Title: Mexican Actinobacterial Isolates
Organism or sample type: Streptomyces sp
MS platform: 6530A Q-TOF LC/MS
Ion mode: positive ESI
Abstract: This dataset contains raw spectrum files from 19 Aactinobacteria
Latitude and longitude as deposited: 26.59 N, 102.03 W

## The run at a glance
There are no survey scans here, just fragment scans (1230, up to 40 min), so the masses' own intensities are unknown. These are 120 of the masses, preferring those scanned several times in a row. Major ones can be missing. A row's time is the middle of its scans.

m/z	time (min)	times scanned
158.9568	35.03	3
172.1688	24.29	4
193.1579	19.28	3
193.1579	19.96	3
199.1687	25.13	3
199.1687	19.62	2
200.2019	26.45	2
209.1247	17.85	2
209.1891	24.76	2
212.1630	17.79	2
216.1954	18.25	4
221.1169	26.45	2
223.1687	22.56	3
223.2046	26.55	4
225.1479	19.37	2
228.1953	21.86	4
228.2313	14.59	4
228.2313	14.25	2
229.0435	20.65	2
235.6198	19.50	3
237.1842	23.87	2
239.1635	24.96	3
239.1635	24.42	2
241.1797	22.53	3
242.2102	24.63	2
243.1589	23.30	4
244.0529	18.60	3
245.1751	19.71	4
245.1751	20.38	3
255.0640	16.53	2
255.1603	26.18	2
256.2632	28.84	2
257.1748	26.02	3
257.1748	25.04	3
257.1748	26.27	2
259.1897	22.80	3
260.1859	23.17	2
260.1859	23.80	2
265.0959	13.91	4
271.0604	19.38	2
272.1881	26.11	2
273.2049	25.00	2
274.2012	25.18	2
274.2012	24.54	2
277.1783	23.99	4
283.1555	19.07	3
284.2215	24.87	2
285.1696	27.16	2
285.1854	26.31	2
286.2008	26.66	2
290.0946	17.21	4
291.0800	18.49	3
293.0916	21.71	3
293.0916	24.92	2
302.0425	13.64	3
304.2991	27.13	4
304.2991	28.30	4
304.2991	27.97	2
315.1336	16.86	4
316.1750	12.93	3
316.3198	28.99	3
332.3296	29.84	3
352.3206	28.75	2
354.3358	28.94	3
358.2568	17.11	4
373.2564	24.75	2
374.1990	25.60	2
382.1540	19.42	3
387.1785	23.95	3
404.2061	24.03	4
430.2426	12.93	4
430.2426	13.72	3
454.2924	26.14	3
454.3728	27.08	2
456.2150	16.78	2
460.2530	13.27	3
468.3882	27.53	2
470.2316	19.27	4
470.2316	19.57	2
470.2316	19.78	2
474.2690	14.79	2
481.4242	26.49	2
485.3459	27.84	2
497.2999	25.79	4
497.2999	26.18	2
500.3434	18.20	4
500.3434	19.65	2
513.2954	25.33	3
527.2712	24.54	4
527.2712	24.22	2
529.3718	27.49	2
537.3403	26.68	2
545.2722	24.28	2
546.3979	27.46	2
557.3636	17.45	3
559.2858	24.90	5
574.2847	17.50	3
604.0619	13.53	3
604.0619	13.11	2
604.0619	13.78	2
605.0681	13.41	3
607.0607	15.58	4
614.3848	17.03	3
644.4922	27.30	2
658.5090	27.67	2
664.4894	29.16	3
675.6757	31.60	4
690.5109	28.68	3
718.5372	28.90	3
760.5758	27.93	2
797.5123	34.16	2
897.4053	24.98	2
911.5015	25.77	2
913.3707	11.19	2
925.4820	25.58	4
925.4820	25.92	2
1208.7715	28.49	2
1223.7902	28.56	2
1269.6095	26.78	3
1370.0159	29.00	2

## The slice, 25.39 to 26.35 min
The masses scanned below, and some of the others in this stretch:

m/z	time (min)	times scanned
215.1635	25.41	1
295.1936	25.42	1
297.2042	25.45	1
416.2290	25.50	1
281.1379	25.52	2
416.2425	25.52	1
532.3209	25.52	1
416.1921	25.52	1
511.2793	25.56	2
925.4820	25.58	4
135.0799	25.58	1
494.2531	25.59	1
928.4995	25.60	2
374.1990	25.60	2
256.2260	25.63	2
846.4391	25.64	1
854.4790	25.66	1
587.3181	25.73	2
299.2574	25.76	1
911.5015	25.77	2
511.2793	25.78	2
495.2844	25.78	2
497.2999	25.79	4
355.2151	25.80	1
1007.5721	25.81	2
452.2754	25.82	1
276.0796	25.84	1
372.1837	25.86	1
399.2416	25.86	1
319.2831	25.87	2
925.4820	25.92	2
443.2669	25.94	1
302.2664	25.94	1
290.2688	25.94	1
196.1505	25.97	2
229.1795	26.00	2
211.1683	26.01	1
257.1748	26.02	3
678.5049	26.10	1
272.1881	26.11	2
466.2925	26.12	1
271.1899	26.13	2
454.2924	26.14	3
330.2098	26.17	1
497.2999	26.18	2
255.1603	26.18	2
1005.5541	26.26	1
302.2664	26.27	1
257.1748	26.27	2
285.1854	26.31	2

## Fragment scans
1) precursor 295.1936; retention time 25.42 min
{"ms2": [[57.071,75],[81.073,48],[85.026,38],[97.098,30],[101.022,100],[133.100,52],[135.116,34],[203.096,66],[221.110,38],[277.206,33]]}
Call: Ion formula probably C17H27O4+. A better scan would help confirm this. Some main peaks are unassigned, so the spectrum may be mixed.

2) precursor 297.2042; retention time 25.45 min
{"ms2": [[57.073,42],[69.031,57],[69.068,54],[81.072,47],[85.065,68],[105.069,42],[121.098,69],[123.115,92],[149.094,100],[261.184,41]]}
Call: Ion formula probably C17H29O4+. Some main peaks are unassigned, so the spectrum may be mixed.

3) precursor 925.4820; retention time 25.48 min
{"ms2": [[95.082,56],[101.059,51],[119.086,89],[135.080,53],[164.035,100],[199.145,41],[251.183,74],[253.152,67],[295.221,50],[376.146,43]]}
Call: Formula: undetermined. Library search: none.

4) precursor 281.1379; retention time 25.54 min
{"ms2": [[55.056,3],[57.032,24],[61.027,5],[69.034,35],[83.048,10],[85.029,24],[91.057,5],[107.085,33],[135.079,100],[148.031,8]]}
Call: Composition C15H21O5+; not identified further. (p = 1.00).
Peak assignments:
  135.079: C9H11O+ (C6H10O4 lost)
  107.085: C8H11+ (C7H10O5 lost)
  85.029: C4H5O2+ (C11H16O3 lost)
  83.048: C5H7O+ (C10H14O4 lost)
  69.034: C4H5O+
  61.027: C2H5O2+
  57.032: C3H5O+
Chance of each structure for C15H22O6 [M+H-H2O]+:
  Cc1ccc(C2OC(CO)C(O)C(C(O)CO)O2)cc1C (27%)
  Cc1ccc(C2OCC(O)C(C(O)C(O)CO)O2)cc1C (9%)
  Cc1ccc(C2OCC(O)C(C(O)C(O)CO)O2)c(C)c1 (7%)
  something else (57%)

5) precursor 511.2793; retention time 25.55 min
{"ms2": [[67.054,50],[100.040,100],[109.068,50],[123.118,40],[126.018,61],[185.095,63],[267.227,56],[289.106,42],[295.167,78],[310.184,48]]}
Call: By mass alone: 123.118 C9H15+, 100.040 C4H6NO2+. Formula: undetermined. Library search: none.

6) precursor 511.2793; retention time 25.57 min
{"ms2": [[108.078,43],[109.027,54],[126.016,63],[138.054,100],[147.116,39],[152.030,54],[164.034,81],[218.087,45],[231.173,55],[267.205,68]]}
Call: Formula: undetermined. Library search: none.

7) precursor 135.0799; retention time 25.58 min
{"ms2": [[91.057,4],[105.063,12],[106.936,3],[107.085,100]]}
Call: C9H11O+; most likely C9H10O as [M+H]+. No structure assigned. (p = 0.85).
Peak assignments:
  107.085: C8H11+ (CO lost)
Chance of each structure for C9H10O [M+H]+:
  3,4-Dimethylbenzaldehyde, Cc1ccc(C=O)cc1C (15%)
  2,4-Dimethylbenzaldehyde, Cc1ccc(C=O)c(C)c1 (7%)
  3,5-Dimethylbenzaldehyde, Cc1cc(C)cc(C=O)c1 (4%)
  something else (74%)

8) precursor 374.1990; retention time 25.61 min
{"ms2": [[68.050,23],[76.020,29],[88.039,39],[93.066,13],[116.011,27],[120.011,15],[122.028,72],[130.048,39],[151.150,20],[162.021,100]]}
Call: By mass alone: 151.150 C11H19+, 88.039 C3H6NO2+, 68.050 C4H6N+. Candidate ion formulas, none certain: C18H32NO5S+, score 0.43. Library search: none.

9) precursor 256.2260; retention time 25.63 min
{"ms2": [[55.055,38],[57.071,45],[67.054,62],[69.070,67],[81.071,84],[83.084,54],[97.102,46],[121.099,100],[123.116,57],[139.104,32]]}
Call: Ion formula probably C15H30NO2+. (p = 0.63).
Peak assignments:
  123.116: C9H15+ (C6H15NO2 lost)
  97.102: C7H13+ (C8H17NO2 lost)
  83.084: C6H11+ (C9H19NO2 lost)
  81.071: C6H9+ (C9H21NO2 lost)
  69.070: C5H9+ (C10H21NO2 lost)
  67.054: C5H7+ (C10H23NO2 lost)
  57.071: C4H9+ (C11H21NO2 lost)
  55.055: C4H7+

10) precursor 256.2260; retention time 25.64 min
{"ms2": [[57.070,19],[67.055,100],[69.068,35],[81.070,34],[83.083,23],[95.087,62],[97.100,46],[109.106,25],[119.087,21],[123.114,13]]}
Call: Composition C15H30NO2+; not identified further. (p = 1.00).
Peak assignments:
  119.087: C9H11+
  97.100: C7H13+ (C8H17NO2 lost)
  95.087: C7H11+ (C8H19NO2 lost)
  81.070: C6H9+ (C9H21NO2 lost)
  69.068: C5H9+ (C10H21NO2 lost)
  67.055: C5H7+ (C10H23NO2 lost)
  57.070: C4H9+ (C11H21NO2 lost)

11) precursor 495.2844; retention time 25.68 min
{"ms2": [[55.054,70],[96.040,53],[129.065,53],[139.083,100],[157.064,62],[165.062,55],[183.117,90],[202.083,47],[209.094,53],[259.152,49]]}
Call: By mass alone: 55.054 C4H7+. Formula: undetermined. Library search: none.

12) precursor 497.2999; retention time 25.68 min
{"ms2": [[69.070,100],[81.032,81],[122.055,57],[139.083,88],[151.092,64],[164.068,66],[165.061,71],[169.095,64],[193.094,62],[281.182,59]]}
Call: By mass alone: 69.070 C5H9+. Formula: undetermined. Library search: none.

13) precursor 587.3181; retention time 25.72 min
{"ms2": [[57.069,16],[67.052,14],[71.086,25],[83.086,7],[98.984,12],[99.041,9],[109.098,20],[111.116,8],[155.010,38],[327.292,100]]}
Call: Probably LPI 17:0, C26H51O12P, as [M+H]+. (p = 0.81).
Peak assignments:
  327.292: C20H39O3+
  155.010: C3H8O5P+
  111.116: C8H15+
  98.984: H4O4P+
  83.086: C6H11+
  71.086: C5H11+
  57.069: C4H9+

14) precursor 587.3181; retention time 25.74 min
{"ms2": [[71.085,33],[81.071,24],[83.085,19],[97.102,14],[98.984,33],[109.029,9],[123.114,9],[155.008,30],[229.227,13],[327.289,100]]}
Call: Probably LPI 17:0, C26H51O12P, as [M+H]+. (p = 0.81).
Peak assignments:
  327.289: C20H39O3+
  109.029: C6H5O2+
  98.984: H4O4P+
  97.102: C7H13+
  83.085: C6H11+
  81.071: C6H9+
  71.085: C5H11+

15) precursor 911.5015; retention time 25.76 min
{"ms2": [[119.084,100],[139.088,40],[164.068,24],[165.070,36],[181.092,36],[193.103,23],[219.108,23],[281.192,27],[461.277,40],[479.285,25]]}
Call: By mass alone: 139.088 C7H11N2O+. Formula: undetermined. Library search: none.

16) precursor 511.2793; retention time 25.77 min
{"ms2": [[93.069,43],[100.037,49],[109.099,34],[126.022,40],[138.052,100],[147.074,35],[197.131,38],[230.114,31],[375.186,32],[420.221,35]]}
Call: Formula: undetermined. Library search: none.

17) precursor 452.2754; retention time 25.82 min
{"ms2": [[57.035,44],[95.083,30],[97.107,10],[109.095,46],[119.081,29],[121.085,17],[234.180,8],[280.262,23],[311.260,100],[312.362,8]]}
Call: [M+H]+ of LPE 16:1, C21H42NO7P (rule-based lipid annotation).
Peak assignments:
  311.260: C19H35O3+ (C2H8NO4P lost)
  280.262: C18H34NO+ (C3H9O6P lost)
  121.085: C5H13O3+
  57.035: C3H5O+

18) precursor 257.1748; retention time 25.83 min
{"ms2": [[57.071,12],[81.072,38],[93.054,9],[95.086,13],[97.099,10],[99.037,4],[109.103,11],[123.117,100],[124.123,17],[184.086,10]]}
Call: Candidate ion formulas, none certain: C14H25O4+, score 0.70; C15H21N4+, score 0.12. Top candidate: [M+H]+ of C14H24O4. Under C14H25O4+: assigned ions: 123.117 C9H15+, 109.103 C8H13+, 97.099 C7H13+, 95.086 C7H11+, 93.054 C3H9O3+, 81.072 C6H9+, 57.071 C4H9+. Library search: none. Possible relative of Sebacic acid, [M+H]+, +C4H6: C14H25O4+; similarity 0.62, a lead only.

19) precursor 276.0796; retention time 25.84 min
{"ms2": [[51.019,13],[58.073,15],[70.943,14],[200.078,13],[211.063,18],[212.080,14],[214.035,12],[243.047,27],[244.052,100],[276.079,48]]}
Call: Tentatively Collismycin A, COc1cc(-c2ccccn2)nc(C=NO)c1SC (C13H13N3O2S, [M+H]+). (p = 0.63). Likely class: Pyridines and derivatives. A better scan would help confirm this.
Peak assignments:
  276.079: C13H14N3O2S+ (precursor)
  244.052: C12H10N3OS+ (CH4O lost)
  212.080: C12H10N3O+ (CH4OS lost)
Chance of each structure for C13H13N3O2S [M+H]+:
  Collismycin A, COc1cc(-c2ccccn2)nc(C=NO)c1SC (63%)
  something else (37%)

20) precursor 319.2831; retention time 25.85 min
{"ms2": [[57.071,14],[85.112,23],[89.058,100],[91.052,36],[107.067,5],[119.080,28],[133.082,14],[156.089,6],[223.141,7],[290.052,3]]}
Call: By mass alone: 89.058 C4H9O2+, 57.071 C4H9+. Commonly read as 89.058 (polyethylene glycol unit), though other structures fit. Candidate ion formulas, none certain: C18H39O4+, score 0.28. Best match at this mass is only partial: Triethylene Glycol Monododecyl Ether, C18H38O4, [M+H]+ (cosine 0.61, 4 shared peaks).

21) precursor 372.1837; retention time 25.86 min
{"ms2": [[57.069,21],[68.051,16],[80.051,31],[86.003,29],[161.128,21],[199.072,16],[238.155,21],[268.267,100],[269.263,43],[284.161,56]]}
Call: By mass alone: 80.051 C5H6N+, 68.051 C4H6N+, 57.069 C4H9+. Formula: undetermined. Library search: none.

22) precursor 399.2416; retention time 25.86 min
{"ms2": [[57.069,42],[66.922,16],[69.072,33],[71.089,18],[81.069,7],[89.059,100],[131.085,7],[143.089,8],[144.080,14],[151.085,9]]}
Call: Ion formula probably C18H39O7S+. (p = 0.68).
Peak assignments:
  143.089: C8H15S+
  131.085: C10H11+
  89.059: C4H9O2+
  81.069: C6H9+
  57.069: C4H9+
Chance of each structure for C18H38O7S [M+H]+:
  2-[2-(2-dodecoxyethoxy)ethoxy]ethyl hydrogen sulfate, CCCCCCCCCCCCOCCOCCOCCOS(=O)(=O)O (46%)
  dodecyl 2-[2-(2-hydroxyethoxy)ethoxy]ethyl sulfate, CCCCCCCCCCCCOS(=O)(=O)OCCOCCOCCO (8%)
  something else (46%)

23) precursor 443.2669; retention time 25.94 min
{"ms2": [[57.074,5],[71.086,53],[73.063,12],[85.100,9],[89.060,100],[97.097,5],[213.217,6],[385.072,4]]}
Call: By mass alone: 89.060 C4H9O2+, 85.100 C6H13+, 71.086 C5H11+. Commonly read as 89.060 (polyethylene glycol unit), though other structures fit. Formula: undetermined. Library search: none.

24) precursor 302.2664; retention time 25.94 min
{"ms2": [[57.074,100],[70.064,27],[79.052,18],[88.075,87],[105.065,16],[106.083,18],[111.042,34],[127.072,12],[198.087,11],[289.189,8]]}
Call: Ion formula probably C17H36NO3+. A better scan would help confirm this. Some main peaks are unassigned, so the spectrum may be mixed.

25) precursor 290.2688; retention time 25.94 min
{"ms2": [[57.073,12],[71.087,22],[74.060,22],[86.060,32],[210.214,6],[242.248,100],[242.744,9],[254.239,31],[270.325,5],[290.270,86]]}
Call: Composition C16H36NO3+; not identified further. (p = 0.95).
Peak assignments:
  290.270: C16H36NO3+ (precursor)
  242.248: C15H32NO+ (CH4O2 lost)
  86.060: C4H8NO+
  74.060: C3H8NO+
  71.087: C5H11+
Chance of each structure for C16H32O3 [M+NH4]+:
  hydroxyhexadecanoate, CCCCCCCCCCCCCCC(O)C(=O)O (15%)
  something else (85%)

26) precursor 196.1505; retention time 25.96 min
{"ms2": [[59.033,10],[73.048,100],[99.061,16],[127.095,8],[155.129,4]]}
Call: Reads as siloxane background ion. (p = 0.95)

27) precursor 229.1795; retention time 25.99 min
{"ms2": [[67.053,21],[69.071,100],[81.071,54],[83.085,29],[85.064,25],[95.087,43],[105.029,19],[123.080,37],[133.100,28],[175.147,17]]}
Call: Ion formula probably C13H25O3+. (p = 0.85).
Peak assignments:
  175.147: C13H19+ (3 H2O lost)
  133.100: C10H13+
  123.080: C8H11O+
  95.087: C7H11+ (C6H14O3 lost)
  85.064: C5H9O+ (C8H16O2 lost)
  83.085: C6H11+ (C7H14O3 lost)
  81.071: C6H9+ (C7H16O3 lost)
  69.071: C5H9+ (C8H16O3 lost)
  67.053: C5H7+ (C8H18O3 lost)

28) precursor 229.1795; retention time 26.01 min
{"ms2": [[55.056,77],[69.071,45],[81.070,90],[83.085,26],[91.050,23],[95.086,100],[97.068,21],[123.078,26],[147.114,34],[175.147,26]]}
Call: Composition C13H25O3+; not identified further. (p = 1.00).
Peak assignments:
  175.147: C13H19+ (3 H2O lost)
  95.086: C7H11+ (C6H14O3 lost)
  83.085: C6H11+ (C7H14O3 lost)
  81.070: C6H9+ (C7H16O3 lost)
  69.071: C5H9+ (C8H16O3 lost)
  55.056: C4H7+ (C9H18O3 lost)

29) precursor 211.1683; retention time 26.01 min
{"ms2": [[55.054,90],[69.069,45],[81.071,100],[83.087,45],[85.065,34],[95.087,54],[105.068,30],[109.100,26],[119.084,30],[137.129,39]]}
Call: Composition C13H23O2+; not identified further. (p = 1.00).
Peak assignments:
  109.100: C8H13+ (C5H10O2 lost)
  105.068: C8H9+
  95.087: C7H11+ (C6H12O2 lost)
  85.065: C5H9O+ (C8H14O lost)
  83.087: C6H11+ (C7H12O2 lost)
  81.071: C6H9+ (C7H14O2 lost)
  69.069: C5H9+ (C8H14O2 lost)
  55.054: C4H7+ (C9H16O2 lost)

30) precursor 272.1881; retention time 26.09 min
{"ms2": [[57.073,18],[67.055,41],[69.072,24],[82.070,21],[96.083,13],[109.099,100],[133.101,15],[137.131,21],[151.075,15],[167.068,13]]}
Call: Candidate ion formulas, none certain: C14H26NO4+, score 0.62. Top candidate: [M+H]+ of C14H25NO4. Under C14H26NO4+: assigned product ions: 137.131 C10H17+, 133.101 C10H13+, 109.099 C8H13+, 67.055 C5H7+. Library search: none.

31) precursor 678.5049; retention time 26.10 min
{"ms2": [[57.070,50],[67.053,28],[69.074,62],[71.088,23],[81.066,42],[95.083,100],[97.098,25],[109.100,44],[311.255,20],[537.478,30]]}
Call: Composition C36H73NO8P+; not identified further. A better scan would help confirm this. Some main peaks are unassigned, so the spectrum may be mixed.

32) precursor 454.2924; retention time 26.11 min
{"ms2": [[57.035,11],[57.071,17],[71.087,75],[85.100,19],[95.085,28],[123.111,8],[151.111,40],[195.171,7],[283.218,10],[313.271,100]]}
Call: Lipid: LPE 16:0 (C21H44NO7P, [M+H]+). Branching and the place of the chain on the backbone are not determined.
Peak assignments:
  313.271: C19H37O3+ (C2H8NO4P lost)
  151.111: C10H15O+
  95.085: C7H11+
  85.100: C6H13+
  71.087: C5H11+
  57.071: C4H9+
  57.035: C3H5O+

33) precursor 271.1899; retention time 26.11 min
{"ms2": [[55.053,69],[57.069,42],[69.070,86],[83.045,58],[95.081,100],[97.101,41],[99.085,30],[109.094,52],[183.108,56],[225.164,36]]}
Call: Ion formula probably C15H27O4+. Some main peaks are unassigned, so the spectrum may be mixed.

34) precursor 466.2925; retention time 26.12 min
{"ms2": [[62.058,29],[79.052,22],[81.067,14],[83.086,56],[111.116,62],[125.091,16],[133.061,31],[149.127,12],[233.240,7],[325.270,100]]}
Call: LPE 17:1, C22H44NO7P, [M+H]+; lysophosphatidylethanolamine by its class-specific fragments.
Peak assignments:
  325.270: C20H37O3+ (C2H8NO4P lost)
  111.116: C8H15+
  83.086: C6H11+
  62.058: C2H8NO+

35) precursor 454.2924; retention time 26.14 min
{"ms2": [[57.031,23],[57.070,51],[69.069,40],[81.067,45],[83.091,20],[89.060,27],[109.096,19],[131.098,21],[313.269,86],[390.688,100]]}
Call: [M+H]+ of LPE 16:0, C21H44NO7P (rule-based lipid annotation).
Peak assignments:
  89.060: C4H9O2+
  69.069: C5H9+
  57.070: C4H9+

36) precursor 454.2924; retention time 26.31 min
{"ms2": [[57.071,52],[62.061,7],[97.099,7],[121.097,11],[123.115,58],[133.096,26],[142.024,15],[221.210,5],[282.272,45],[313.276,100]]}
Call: lysophosphatidylethanolamine; LPE 16:0; C21H44NO7P; [M+H]+.
Peak assignments:
  313.276: C19H37O3+ (C2H8NO4P lost)
  142.024: C2H9NO4P+
  62.061: C2H8NO+
  57.071: C4H9+

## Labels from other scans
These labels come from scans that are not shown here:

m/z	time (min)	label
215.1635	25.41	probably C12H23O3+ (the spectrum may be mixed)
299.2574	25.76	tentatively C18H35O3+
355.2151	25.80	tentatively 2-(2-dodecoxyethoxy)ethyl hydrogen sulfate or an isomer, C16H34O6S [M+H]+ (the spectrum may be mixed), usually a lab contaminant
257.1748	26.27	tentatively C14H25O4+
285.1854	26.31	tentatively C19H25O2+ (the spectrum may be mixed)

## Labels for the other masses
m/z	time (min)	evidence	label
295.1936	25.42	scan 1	tentatively C17H27O4+ (the spectrum may be mixed)
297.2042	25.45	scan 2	tentatively C17H29O4+ (the spectrum may be mixed)
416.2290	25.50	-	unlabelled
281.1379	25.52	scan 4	C15H21O5+
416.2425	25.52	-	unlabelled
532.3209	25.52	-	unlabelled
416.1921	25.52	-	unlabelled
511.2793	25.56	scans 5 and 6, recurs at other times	unlabelled (perhaps background, or a peak's tail)
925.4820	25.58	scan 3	unlabelled
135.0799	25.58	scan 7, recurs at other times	probably C9H10O [M+H]+ (perhaps background, or a peak's tail)
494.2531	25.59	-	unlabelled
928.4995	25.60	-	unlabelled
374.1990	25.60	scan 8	unlabelled
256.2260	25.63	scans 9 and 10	tentatively C15H30NO2+
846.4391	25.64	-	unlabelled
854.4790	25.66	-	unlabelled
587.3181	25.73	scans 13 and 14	likely LPI 17:0, C26H51O12P [M+H]+
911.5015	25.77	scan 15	unlabelled
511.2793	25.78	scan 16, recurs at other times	unlabelled (perhaps background, or a peak's tail)
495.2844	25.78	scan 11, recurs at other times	unlabelled (perhaps background, or a peak's tail)
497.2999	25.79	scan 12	unlabelled
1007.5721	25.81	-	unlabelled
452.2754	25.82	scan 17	LPE 16:1, C21H42NO7P [M+H]+
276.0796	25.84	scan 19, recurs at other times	tentatively Collismycin A, C13H13N3O2S [M+H]+ (perhaps background, or a peak's tail)
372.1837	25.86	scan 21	unlabelled
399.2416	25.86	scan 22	tentatively C18H39O7S+
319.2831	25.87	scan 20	unlabelled
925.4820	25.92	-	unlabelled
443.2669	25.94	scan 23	unlabelled
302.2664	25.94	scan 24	tentatively C17H36NO3+ (the spectrum may be mixed)
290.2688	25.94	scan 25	C16H36NO3+
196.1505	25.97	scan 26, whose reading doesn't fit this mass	unlabelled
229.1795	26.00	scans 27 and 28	tentatively C13H25O3+
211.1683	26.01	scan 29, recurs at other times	C13H23O2+ (perhaps background, or a peak's tail)
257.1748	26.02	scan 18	unlabelled
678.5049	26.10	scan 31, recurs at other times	probably C36H73NO8P+ (the spectrum may be mixed) (perhaps background, or a peak's tail)
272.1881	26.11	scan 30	unlabelled
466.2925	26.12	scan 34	LPE 17:1, C22H44NO7P [M+H]+
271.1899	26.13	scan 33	tentatively C15H27O4+ (the spectrum may be mixed)
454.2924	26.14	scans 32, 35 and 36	LPE 16:0, C21H44NO7P [M+H]+
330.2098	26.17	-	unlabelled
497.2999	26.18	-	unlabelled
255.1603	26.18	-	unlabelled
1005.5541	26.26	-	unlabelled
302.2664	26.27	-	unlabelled